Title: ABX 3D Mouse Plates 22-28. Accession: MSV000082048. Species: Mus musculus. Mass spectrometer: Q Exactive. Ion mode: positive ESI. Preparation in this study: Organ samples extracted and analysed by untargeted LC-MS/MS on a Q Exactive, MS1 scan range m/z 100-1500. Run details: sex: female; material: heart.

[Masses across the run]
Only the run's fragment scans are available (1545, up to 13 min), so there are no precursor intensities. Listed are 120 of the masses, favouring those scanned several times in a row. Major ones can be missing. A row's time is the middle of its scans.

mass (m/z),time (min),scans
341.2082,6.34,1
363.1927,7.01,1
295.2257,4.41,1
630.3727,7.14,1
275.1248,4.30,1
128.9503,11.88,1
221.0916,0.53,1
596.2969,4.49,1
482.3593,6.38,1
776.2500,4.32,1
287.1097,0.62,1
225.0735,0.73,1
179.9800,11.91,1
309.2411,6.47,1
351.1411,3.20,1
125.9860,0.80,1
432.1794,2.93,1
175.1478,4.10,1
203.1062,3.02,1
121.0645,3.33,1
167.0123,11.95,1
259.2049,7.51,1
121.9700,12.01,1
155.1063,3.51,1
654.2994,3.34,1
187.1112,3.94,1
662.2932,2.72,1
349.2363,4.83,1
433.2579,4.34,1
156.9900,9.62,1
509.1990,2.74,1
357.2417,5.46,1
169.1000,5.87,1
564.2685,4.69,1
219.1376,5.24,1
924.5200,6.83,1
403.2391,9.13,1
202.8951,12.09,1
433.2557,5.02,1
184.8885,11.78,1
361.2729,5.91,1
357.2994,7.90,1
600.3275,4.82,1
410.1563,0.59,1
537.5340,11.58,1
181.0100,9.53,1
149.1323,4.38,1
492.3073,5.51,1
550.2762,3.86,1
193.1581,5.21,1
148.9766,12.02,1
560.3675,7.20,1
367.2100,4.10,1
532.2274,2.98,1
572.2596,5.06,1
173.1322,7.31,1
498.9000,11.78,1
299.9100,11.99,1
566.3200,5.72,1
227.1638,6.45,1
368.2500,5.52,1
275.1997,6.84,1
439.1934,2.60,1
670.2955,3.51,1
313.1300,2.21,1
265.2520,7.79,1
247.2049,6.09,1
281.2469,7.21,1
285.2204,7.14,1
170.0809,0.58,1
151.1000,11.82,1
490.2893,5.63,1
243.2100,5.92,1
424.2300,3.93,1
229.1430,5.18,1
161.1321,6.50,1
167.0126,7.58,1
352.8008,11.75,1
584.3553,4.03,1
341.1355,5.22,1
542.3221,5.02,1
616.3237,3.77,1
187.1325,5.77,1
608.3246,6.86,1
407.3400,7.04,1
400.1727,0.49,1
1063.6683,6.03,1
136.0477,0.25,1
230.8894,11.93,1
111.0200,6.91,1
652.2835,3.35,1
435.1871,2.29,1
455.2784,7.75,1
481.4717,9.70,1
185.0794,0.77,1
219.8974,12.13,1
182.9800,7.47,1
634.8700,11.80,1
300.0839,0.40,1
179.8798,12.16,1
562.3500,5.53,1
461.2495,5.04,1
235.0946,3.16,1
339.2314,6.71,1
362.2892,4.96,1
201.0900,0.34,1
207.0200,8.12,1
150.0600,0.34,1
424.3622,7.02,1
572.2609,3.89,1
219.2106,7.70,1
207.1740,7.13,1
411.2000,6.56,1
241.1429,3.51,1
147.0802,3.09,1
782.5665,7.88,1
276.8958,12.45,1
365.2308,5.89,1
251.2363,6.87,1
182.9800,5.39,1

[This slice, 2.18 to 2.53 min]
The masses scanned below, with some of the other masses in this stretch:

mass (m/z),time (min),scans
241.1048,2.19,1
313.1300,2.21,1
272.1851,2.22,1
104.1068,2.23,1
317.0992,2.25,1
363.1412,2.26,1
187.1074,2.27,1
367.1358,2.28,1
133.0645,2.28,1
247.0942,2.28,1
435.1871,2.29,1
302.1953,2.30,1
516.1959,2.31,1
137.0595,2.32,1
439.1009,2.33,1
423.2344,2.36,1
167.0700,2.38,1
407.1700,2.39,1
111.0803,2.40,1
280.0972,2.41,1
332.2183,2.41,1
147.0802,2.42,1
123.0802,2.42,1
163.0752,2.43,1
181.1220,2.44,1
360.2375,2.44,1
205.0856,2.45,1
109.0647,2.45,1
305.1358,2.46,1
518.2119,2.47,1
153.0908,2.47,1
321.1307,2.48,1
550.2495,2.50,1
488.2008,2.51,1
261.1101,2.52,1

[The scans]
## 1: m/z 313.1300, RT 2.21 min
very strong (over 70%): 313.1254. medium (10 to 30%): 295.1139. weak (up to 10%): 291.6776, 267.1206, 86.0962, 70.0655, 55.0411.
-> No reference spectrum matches. Formula: undetermined. Small ions: 86.0962 C5H12N+, 70.0655 C4H8N+.

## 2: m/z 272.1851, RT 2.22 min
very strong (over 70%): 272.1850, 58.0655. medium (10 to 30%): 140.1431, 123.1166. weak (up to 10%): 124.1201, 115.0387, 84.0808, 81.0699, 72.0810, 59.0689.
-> Composition C14H26NO4+; not identified further. Estimated probability 1.00. Class: Fatty Acyls.
Fragment ions:
  m/z 58.0655 C3H8N+
  m/z 81.0699 C6H9+
  m/z 84.0808 C5H10N+
  m/z 115.0387 C5H7O3+
  m/z 123.1166 C9H15+
  m/z 140.1431 C9H18N+
  m/z 272.1850 precursor

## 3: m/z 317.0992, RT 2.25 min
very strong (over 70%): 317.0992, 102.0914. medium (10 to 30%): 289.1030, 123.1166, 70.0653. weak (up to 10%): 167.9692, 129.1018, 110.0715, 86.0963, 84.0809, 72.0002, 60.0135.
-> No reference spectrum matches. Formula: undetermined. Small ions: 129.1018 C6H13N2O+, 123.1166 C9H15+, 102.0914 C5H12NO+, 86.0963 C5H12N+, 84.0809 C5H10N+, 70.0653 C4H8N+.

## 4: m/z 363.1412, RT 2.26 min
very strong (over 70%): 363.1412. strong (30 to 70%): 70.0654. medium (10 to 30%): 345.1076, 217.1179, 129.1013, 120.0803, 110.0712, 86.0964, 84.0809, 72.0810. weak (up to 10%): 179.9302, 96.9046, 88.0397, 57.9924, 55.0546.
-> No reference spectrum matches. Formula: undetermined. Small ions: 120.0803 C8H10N+, 110.0712 C5H8N3+, 88.0397 C3H6NO2+, 86.0964 C5H12N+, 84.0809 C5H10N+, 72.0810 C4H10N+, 70.0654 C4H8N+, 55.0546 C4H7+.

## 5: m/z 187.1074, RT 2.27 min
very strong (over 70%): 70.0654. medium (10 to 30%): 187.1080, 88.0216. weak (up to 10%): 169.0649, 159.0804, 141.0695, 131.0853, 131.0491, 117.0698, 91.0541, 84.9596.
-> C8H15N2O3+; most likely C8H14N2O3 as [M+H]+. No structure assigned. Estimated probability 0.90. Class: Carboxylic acids and derivatives. This scan alone may not settle the call.
Fragment ions:
  m/z 70.0654 C4H8N+
  m/z 187.1080 precursor
Candidates for C8H14N2O3 [M+H]+, with the chance of each:
  H-pro-ala-oh, CC(NC(=O)C1CCCN1)C(=O)O 21%
  other 79%

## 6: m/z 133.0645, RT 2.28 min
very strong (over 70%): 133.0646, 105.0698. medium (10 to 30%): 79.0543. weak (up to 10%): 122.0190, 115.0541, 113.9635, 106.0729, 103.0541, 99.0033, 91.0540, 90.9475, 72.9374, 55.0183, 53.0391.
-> Composition C9H9O+; not identified further. Estimated probability 1.00.
Fragment ions:
  m/z 55.0183 C3H3O+ (C6H6 lost)
  m/z 79.0543 C6H7+ (C3H2O lost)
  m/z 103.0541 C8H7+ (CH2O lost)
  m/z 105.0698 C8H9+ (CO lost)
  m/z 133.0646 precursor

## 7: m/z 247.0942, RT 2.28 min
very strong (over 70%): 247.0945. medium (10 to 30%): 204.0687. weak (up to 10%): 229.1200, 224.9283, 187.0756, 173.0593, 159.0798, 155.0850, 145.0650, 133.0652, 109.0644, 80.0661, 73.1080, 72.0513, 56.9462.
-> Tentative composition C12H16NaO4+. This scan alone may not settle the call.

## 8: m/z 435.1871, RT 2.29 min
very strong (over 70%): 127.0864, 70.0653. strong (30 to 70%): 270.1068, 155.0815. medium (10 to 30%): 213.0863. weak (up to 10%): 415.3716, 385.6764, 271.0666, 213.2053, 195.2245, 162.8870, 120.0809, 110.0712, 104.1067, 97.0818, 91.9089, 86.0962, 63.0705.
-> C20H27N4O7+; most likely C20H26N4O7 as [M+H]+. No structure assigned. Estimated probability 0.96. Class: Polypeptides.
Fragment ions:
  m/z 70.0653 C4H8N+
  m/z 86.0962 C5H12N+
  m/z 104.1067 C5H14NO+
  m/z 110.0712 C5H8N3+
  m/z 120.0809 C8H10N+
  m/z 127.0864 C6H11N2O+
  m/z 155.0815 C7H11N2O2+
  m/z 213.0863 C9H13N2O4+
  m/z 271.0666 C9H11N4O6+
Candidates for C20H26N4O7 [M+H]+, with the chance of each:
  NCC(=O)N1CCCC1C(=O)NC(CC(=O)O)C(=O)NC(Cc1ccccc1)C(=O)O (in silico) 23%
  other 77%

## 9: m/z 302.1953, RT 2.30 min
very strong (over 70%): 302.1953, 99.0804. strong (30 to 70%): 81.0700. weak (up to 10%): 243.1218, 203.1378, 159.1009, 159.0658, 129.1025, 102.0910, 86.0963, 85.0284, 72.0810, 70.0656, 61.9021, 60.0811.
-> Composition C15H28NO5+; not identified further. Estimated probability 0.99.
Fragment ions:
  m/z 60.0811 C3H10N+
  m/z 70.0656 C4H8N+
  m/z 72.0810 C4H10N+
  m/z 81.0700 C6H9+
  m/z 85.0284 C4H5O2+
  m/z 86.0963 C5H12N+
  m/z 99.0804 C6H11O+
  m/z 102.0910 C5H12NO+
  m/z 159.0658 C7H11O4+
  m/z 302.1953 precursor

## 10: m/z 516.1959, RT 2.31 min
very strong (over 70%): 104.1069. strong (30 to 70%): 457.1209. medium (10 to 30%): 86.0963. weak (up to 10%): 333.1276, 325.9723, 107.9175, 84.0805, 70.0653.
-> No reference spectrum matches. Formula: undetermined. Small ions: 104.1069 C5H14NO+, 86.0963 C5H12N+, 84.0805 C5H10N+, 70.0653 C4H8N+.

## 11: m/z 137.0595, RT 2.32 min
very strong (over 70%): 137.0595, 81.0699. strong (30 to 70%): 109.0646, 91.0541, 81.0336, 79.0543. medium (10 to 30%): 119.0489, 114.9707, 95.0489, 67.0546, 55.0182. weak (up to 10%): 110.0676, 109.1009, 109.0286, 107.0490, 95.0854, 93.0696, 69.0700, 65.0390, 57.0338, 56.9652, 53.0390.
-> Composition C8H9O2+; not identified further. Estimated probability 1.00.
Fragment ions:
  m/z 55.0182 C3H3O+ (C5H6O lost)
  m/z 57.0338 C3H5O+ (C5H4O lost)
  m/z 65.0390 C5H5+ (C3H4O2 lost)
  m/z 67.0546 C5H7+ (C3H2O2 lost)
  m/z 79.0543 C6H7+ (C2H2O2 lost)
  m/z 81.0336 C5H5O+ (C3H4O lost)
  m/z 81.0699 C6H9+ (C2O2 lost)
  m/z 91.0541 C7H7+ (CH2O2 lost)
  m/z 93.0696 C7H9+ (CO2 lost)
  m/z 95.0489 C6H7O+ (C2H2O lost)
  m/z 109.0286 C6H5O2+ (C2H4 lost)
  m/z 109.0646 C7H9O+ (CO lost)
  m/z 119.0489 C8H7O+ (H2O lost)
  m/z 137.0595 precursor

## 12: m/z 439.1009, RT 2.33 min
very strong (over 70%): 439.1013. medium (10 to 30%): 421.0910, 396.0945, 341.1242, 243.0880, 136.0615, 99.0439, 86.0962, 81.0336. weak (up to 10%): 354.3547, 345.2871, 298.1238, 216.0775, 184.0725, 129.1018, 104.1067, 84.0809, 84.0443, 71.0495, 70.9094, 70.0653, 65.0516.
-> Tentative composition C17H20N4O8P+. Estimated probability 0.71. Class: Pteridines and derivatives.
Fragment ions:
  m/z 70.0653 C4H8N+
  m/z 71.0495 C4H7O+
  m/z 81.0336 C5H5O+
  m/z 84.0443 C4H6NO+
  m/z 84.0809 C5H10N+
  m/z 86.0962 C5H12N+
  m/z 99.0439 C5H7O2+
  m/z 104.1067 C5H14NO+
  m/z 129.1018 C6H13N2O+
  m/z 216.0775 C9H15NO3P+
  m/z 341.1242 C17H17N4O4+ (H3PO4 lost)
  m/z 396.0945 C16H19N3O7P+ (HNCO lost)
  m/z 421.0910 C17H18N4O7P+ (H2O lost)
  m/z 439.1013 precursor

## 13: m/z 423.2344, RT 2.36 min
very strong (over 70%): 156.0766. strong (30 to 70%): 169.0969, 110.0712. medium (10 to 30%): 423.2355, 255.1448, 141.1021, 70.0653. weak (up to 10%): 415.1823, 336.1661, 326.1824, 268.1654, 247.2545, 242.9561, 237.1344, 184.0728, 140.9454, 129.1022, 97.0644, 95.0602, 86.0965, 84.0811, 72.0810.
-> C19H31N6O5+; most likely C19H30N6O5 as [M+H]+. No structure assigned. Estimated probability 0.87. Class: Polypeptides.
Fragment ions:
  m/z 70.0653 C4H8N+
  m/z 72.0810 C4H10N+
  m/z 110.0712 C5H8N3+
  m/z 141.1021 C7H13N2O+
  m/z 156.0766 C6H10N3O2+
  m/z 169.0969 C8H13N2O2+
  m/z 237.1344 C11H17N4O2+
  m/z 255.1448 C11H19N4O3+
  m/z 268.1654 C13H22N3O3+
  m/z 423.2355 precursor
Candidates for C19H30N6O5 [M+H]+, with the chance of each:
  CC(NC(=O)C1CCCN1)C(=O)NC(C(=O)NC(Cc1cnc[nH]1)C(=O)O)C(C)C (in silico) 13%
  CC(N)C(=O)N1CCCC1C(=O)NC(C(=O)NC(Cc1cnc[nH]1)C(=O)O)C(C)C (in silico) 8%
  other 79%

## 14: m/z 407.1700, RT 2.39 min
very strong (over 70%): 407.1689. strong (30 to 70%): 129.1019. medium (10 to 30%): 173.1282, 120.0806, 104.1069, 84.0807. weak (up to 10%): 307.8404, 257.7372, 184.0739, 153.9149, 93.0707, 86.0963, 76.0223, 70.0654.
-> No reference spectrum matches. Tentative formulas, best first: C22H23N4O4+ 0.53. The first would be C22H22N4O4 as [M+H]+. Under C22H23N4O4+: assigned ions: 129.1019 C6H13N2O+, 120.0806 C8H10N+, 104.1069 C5H14NO+, 93.0707 C7H9+, 86.0963 C5H12N+, 84.0807 C5H10N+, 70.0654 C4H8N+.

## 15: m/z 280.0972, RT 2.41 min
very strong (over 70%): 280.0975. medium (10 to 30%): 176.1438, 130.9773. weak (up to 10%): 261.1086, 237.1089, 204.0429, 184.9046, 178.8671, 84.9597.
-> Tentatively CN(CCCc1ccccc1)CCS(=O)(=O)O (C12H19NO3S, [M+Na]+). Estimated probability 0.55.
Fragment ions:
  m/z 130.9773 C2H4NaO3S+
  m/z 176.1438 C12H18N+
  m/z 280.0975 precursor
Candidates for C12H19NO3S [M+Na]+, with the chance of each:
  CN(CCCc1ccccc1)CCS(=O)(=O)O 55%
  other 45%

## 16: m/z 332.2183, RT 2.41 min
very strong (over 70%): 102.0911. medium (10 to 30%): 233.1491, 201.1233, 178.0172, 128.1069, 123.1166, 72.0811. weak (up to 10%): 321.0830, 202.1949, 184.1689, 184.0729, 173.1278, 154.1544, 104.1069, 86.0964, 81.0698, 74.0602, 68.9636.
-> C15H30N3O5+; most likely C15H29N3O5 as [M+H]+. No structure assigned. This scan alone may not settle the call. Estimated probability 0.75.
Fragment ions:
  m/z 72.0811 C4H10N+
  m/z 74.0602 C3H8NO+
  m/z 81.0698 C6H9+
  m/z 86.0964 C5H12N+
  m/z 102.0911 C5H12NO+
  m/z 104.1069 C5H14NO+
  m/z 123.1166 C9H15+
  m/z 128.1069 C7H14NO+
  m/z 173.1278 C8H17N2O2+
  m/z 184.1689 C11H22NO+
  m/z 201.1233 C9H17N2O3+
  m/z 233.1491 C10H21N2O4+ (C5H9NO lost)
Candidates for C15H29N3O5 [M+H]+, with the chance of each:
  Thr-Val-Leu, CC(C)CC(NC(=O)C(NC(=O)C(N)C(C)O)C(C)C)C(=O)O 14%
  Thr-Val-Ile, CCC(C)C(NC(=O)C(NC(=O)C(N)C(C)O)C(C)C)C(=O)O 10%
  other 76%

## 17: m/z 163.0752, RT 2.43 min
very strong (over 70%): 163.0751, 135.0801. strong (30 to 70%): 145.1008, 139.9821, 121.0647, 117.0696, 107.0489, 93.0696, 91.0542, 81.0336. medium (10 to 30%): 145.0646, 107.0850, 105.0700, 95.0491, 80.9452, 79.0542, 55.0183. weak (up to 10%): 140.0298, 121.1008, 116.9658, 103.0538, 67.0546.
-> Composition C10H11O2+; not identified further. Estimated probability 1.00.
Fragment ions:
  m/z 55.0183 C3H3O+
  m/z 67.0546 C5H7+ (C5H4O2 lost)
  m/z 79.0542 C6H7+ (C4H4O2 lost)
  m/z 81.0336 C5H5O+ (C5H6O lost)
  m/z 91.0542 C7H7+ (C3H4O2 lost)
  m/z 93.0696 C7H9+ (C3H2O2 lost)
  m/z 95.0491 C6H7O+ (C4H4O lost)
  m/z 103.0538 C8H7+ (C2H4O2 lost)
  m/z 105.0700 C8H9+ (C2H2O2 lost)
  m/z 107.0489 C7H7O+ (C3H4O lost)
  m/z 107.0850 C8H11+ (C2O2 lost)
  m/z 117.0696 C9H9+ (CH2O2 lost)
  m/z 121.0647 C8H9O+ (C2H2O lost)
  m/z 135.0801 C9H11O+ (CO lost)
  m/z 145.0646 C10H9O+ (H2O lost)
  m/z 163.0751 precursor

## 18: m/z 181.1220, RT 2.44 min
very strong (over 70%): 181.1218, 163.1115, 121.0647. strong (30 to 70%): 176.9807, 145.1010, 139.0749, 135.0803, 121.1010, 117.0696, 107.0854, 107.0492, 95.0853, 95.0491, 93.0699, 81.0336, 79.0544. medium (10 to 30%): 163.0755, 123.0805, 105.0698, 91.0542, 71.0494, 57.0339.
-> Composition C11H17O2+; not identified further. Estimated probability 1.00.
Fragment ions:
  m/z 57.0339 C3H5O+
  m/z 71.0494 C4H7O+
  m/z 79.0544 C6H7+
  m/z 81.0336 C5H5O+
  m/z 91.0542 C7H7+ (C4H10O2 lost)
  m/z 93.0699 C7H9+ (C4H8O2 lost)
  m/z 95.0491 C6H7O+ (C5H10O lost)
  m/z 95.0853 C7H11+ (C4H6O2 lost)
  m/z 105.0698 C8H9+ (C3H8O2 lost)
  m/z 107.0492 C7H7O+ (C4H10O lost)
  m/z 107.0854 C8H11+ (C3H6O2 lost)
  m/z 117.0696 C9H9+
  m/z 121.0647 C8H9O+ (C3H8O lost)
  m/z 121.1010 C9H13+ (C2H4O2 lost)
  m/z 123.0805 C8H11O+ (C3H6O lost)
  m/z 135.0803 C9H11O+ (C2H6O lost)
  m/z 139.0749 C8H11O2+ (C3H6 lost)
  m/z 145.1010 C11H13+ (2 H2O lost)
  m/z 163.1115 C11H15O+ (H2O lost)
  m/z 181.1218 precursor

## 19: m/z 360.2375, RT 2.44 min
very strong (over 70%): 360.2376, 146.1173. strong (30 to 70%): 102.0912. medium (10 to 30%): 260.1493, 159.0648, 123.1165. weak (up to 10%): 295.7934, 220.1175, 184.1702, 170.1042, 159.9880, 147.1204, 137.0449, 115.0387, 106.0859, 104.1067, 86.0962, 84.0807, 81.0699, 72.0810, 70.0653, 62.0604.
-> C18H34NO6+; most likely C18H33NO6 as [M+H]+. No structure assigned. Estimated probability 0.98.
Fragment ions:
  m/z 62.0604 C2H8NO+
  m/z 70.0653 C4H8N+
  m/z 81.0699 C6H9+
  m/z 84.0807 C5H10N+
  m/z 102.0912 C5H12NO+
  m/z 104.1067 C5H14NO+
  m/z 106.0859 C4H12NO2+
  m/z 115.0387 C5H7O3+
  m/z 123.1165 C9H15+
  m/z 146.1173 C7H16NO2+
  m/z 159.0648 C7H11O4+
  m/z 220.1175 C9H18NO5+
  m/z 260.1493 C12H22NO5+
  m/z 360.2376 precursor
Candidates for C18H33NO6 [M+H]+, with the chance of each:
  COC(=O)CCC(=O)OC1CC(C)(C)N(OCC(C)(C)O)C(C)(C)C1 4%
  CC(C)(O)CON1C(C)(C)CC(OC(=O)CCCC(=O)O)CC1(C)C 3%
  CC1(C)CC(O)CC(C)(C)N1CCOCCOC(=O)CCCC(=O)O (in silico) 3%
  other 90%

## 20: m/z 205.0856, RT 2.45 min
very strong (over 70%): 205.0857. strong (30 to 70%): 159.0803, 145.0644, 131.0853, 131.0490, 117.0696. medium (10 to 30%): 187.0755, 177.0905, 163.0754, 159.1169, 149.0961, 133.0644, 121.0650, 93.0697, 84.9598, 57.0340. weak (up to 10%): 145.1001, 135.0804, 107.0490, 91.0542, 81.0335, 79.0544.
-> Composition C12H13O3+; not identified further. Estimated probability 1.00.
Fragment ions:
  m/z 57.0340 C3H5O+
  m/z 79.0544 C6H7+
  m/z 81.0335 C5H5O+
  m/z 91.0542 C7H7+
  m/z 93.0697 C7H9+
  m/z 107.0490 C7H7O+ (C5H6O2 lost)
  m/z 117.0696 C9H9+ (C3H4O3 lost)
  m/z 121.0650 C8H9O+ (C4H4O2 lost)
  m/z 131.0490 C9H7O+ (C3H6O2 lost)
  m/z 131.0853 C10H11+ (C2H2O3 lost)
  m/z 133.0644 C9H9O+ (C3H4O2 lost)
  m/z 135.0804 C9H11O+ (C3H2O2 lost)
  m/z 145.0644 C10H9O+ (C2H4O2 lost)
  m/z 149.0961 C10H13O+ (C2O2 lost)
  m/z 159.0803 C11H11O+ (CH2O2 lost)
  m/z 163.0754 C10H11O2+ (C2H2O lost)
  m/z 177.0905 C11H13O2+ (CO lost)
  m/z 187.0755 C12H11O2+ (H2O lost)
  m/z 205.0857 precursor

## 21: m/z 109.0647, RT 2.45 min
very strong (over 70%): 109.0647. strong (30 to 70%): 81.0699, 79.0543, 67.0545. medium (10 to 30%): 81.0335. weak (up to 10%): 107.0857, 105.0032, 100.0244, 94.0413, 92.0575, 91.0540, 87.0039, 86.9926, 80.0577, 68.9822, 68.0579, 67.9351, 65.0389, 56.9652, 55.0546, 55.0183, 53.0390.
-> Composition C7H9O+; not identified further. Estimated probability 1.00.
Fragment ions:
  m/z 53.0390 C4H5+ (C3H4O lost)
  m/z 55.0546 C4H7+ (C3H2O lost)
  m/z 67.0545 C5H7+ (C2H2O lost)
  m/z 79.0543 C6H7+ (CH2O lost)
  m/z 81.0335 C5H5O+ (C2H4 lost)
  m/z 81.0699 C6H9+ (CO lost)
  m/z 91.0540 C7H7+ (H2O lost)
  m/z 94.0413 C6H6O+•
  m/z 109.0647 precursor

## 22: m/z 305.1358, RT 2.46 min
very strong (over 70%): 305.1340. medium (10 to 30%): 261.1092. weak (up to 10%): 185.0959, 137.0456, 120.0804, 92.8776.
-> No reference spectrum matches. Formula: undetermined. Small ions: 137.0456 C5H5N4O+, 120.0804 C8H10N+.

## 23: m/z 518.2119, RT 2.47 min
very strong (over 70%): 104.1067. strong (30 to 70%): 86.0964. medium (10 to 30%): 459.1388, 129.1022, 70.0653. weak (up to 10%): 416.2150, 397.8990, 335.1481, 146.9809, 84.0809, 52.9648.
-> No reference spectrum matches. Tentative formulas, best first: C25H32N3O9+ 0.49. Precursor loses C3H9N to 459.1388. Small ions: 129.1022 C6H13N2O+, 104.1067 C5H14NO+, 86.0964 C5H12N+, 84.0809 C5H10N+, 70.0653 C4H8N+.

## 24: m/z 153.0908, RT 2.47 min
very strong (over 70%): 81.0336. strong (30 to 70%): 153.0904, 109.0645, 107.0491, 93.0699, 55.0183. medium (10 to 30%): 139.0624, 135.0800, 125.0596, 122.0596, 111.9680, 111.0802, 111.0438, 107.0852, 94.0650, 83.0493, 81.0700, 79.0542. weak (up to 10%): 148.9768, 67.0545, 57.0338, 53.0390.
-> Composition C9H13O2+; not identified further. Estimated probability 1.00.
Fragment ions:
  m/z 53.0390 C4H5+
  m/z 55.0183 C3H3O+ (C6H10O lost)
  m/z 57.0338 C3H5O+ (C6H8O lost)
  m/z 67.0545 C5H7+ (C4H6O2 lost)
  m/z 79.0542 C6H7+ (C3H6O2 lost)
  m/z 81.0336 C5H5O+ (C4H8O lost)
  m/z 81.0700 C6H9+ (C3H4O2 lost)
  m/z 83.0493 C5H7O+ (C4H6O lost)
  m/z 93.0699 C7H9+ (C2H4O2 lost)
  m/z 107.0491 C7H7O+ (C2H6O lost)
  m/z 107.0852 C8H11+ (CH2O2 lost)
  m/z 109.0645 C7H9O+ (C2H4O lost)
  m/z 111.0438 C6H7O2+ (C3H6 lost)
  m/z 111.0802 C7H11O+ (C2H2O lost)
  m/z 125.0596 C7H9O2+ (C2H4 lost)
  m/z 135.0800 C9H11O+ (H2O lost)
  m/z 153.0904 precursor

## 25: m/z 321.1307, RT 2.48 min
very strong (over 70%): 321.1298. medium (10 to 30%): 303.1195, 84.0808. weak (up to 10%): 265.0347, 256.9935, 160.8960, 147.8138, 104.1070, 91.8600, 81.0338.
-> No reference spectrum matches. Formula: undetermined. Precursor loses H2O to 303.1195. Small ions: 104.1070 C5H14NO+, 84.0808 C5H10N+, 81.0338 C5H5O+.

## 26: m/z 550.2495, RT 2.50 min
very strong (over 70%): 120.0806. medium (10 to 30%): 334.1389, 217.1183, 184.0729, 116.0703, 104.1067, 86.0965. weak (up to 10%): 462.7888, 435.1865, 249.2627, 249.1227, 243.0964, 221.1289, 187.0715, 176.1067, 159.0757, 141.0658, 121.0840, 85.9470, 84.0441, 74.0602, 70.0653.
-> C25H36N5O9+; most likely C25H35N5O9 as [M+H]+. No structure assigned. Estimated probability 0.97.
Fragment ions:
  m/z 70.0653 C4H8N+
  m/z 86.0965 C5H12N+
  m/z 104.1067 C5H14NO+
  m/z 116.0703 C5H10NO2+
  m/z 120.0806 C8H10N+
  m/z 176.1067 C11H14NO+
  m/z 187.0715 C7H11N2O4+
  m/z 217.1183 C9H17N2O4+
  m/z 249.1227 C13H17N2O3+
  m/z 334.1389 C16H20N3O5+
  m/z 435.1865 C20H27N4O7+

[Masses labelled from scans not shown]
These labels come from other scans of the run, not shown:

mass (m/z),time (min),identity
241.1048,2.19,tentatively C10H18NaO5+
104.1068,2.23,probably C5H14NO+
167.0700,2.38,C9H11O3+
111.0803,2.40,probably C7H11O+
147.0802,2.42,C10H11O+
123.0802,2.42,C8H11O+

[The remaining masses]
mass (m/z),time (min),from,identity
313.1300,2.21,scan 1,unlabelled
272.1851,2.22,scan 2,C14H26NO4+
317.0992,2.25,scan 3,unlabelled
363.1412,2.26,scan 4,unlabelled
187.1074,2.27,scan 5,probably C8H14N2O3 [M+H]+
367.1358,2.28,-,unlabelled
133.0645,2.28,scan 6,C9H9O+
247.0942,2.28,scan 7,tentatively C12H16NaO4+
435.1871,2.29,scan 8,probably C20H26N4O7 [M+H]+
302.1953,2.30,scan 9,C15H28NO5+
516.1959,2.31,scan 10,unlabelled
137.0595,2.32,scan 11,C8H9O2+
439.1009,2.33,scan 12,tentatively C17H20N4O8P+
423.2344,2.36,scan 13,probably C19H30N6O5 [M+H]+
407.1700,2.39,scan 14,unlabelled
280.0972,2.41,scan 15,"tentatively CN(CCCc1ccccc1)CCS(=O)(=O)O, C12H19NO3S [M+Na]+"
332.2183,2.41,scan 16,probably C15H29N3O5 [M+H]+
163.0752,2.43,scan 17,C10H11O2+
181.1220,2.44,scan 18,C11H17O2+
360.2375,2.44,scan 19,probably C18H33NO6 [M+H]+
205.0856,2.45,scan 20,C12H13O3+
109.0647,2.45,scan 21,C7H9O+
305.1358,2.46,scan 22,unlabelled
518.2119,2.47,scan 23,unlabelled
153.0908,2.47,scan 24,C9H13O2+
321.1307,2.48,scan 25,unlabelled
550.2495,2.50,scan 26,probably C25H35N5O9 [M+H]+
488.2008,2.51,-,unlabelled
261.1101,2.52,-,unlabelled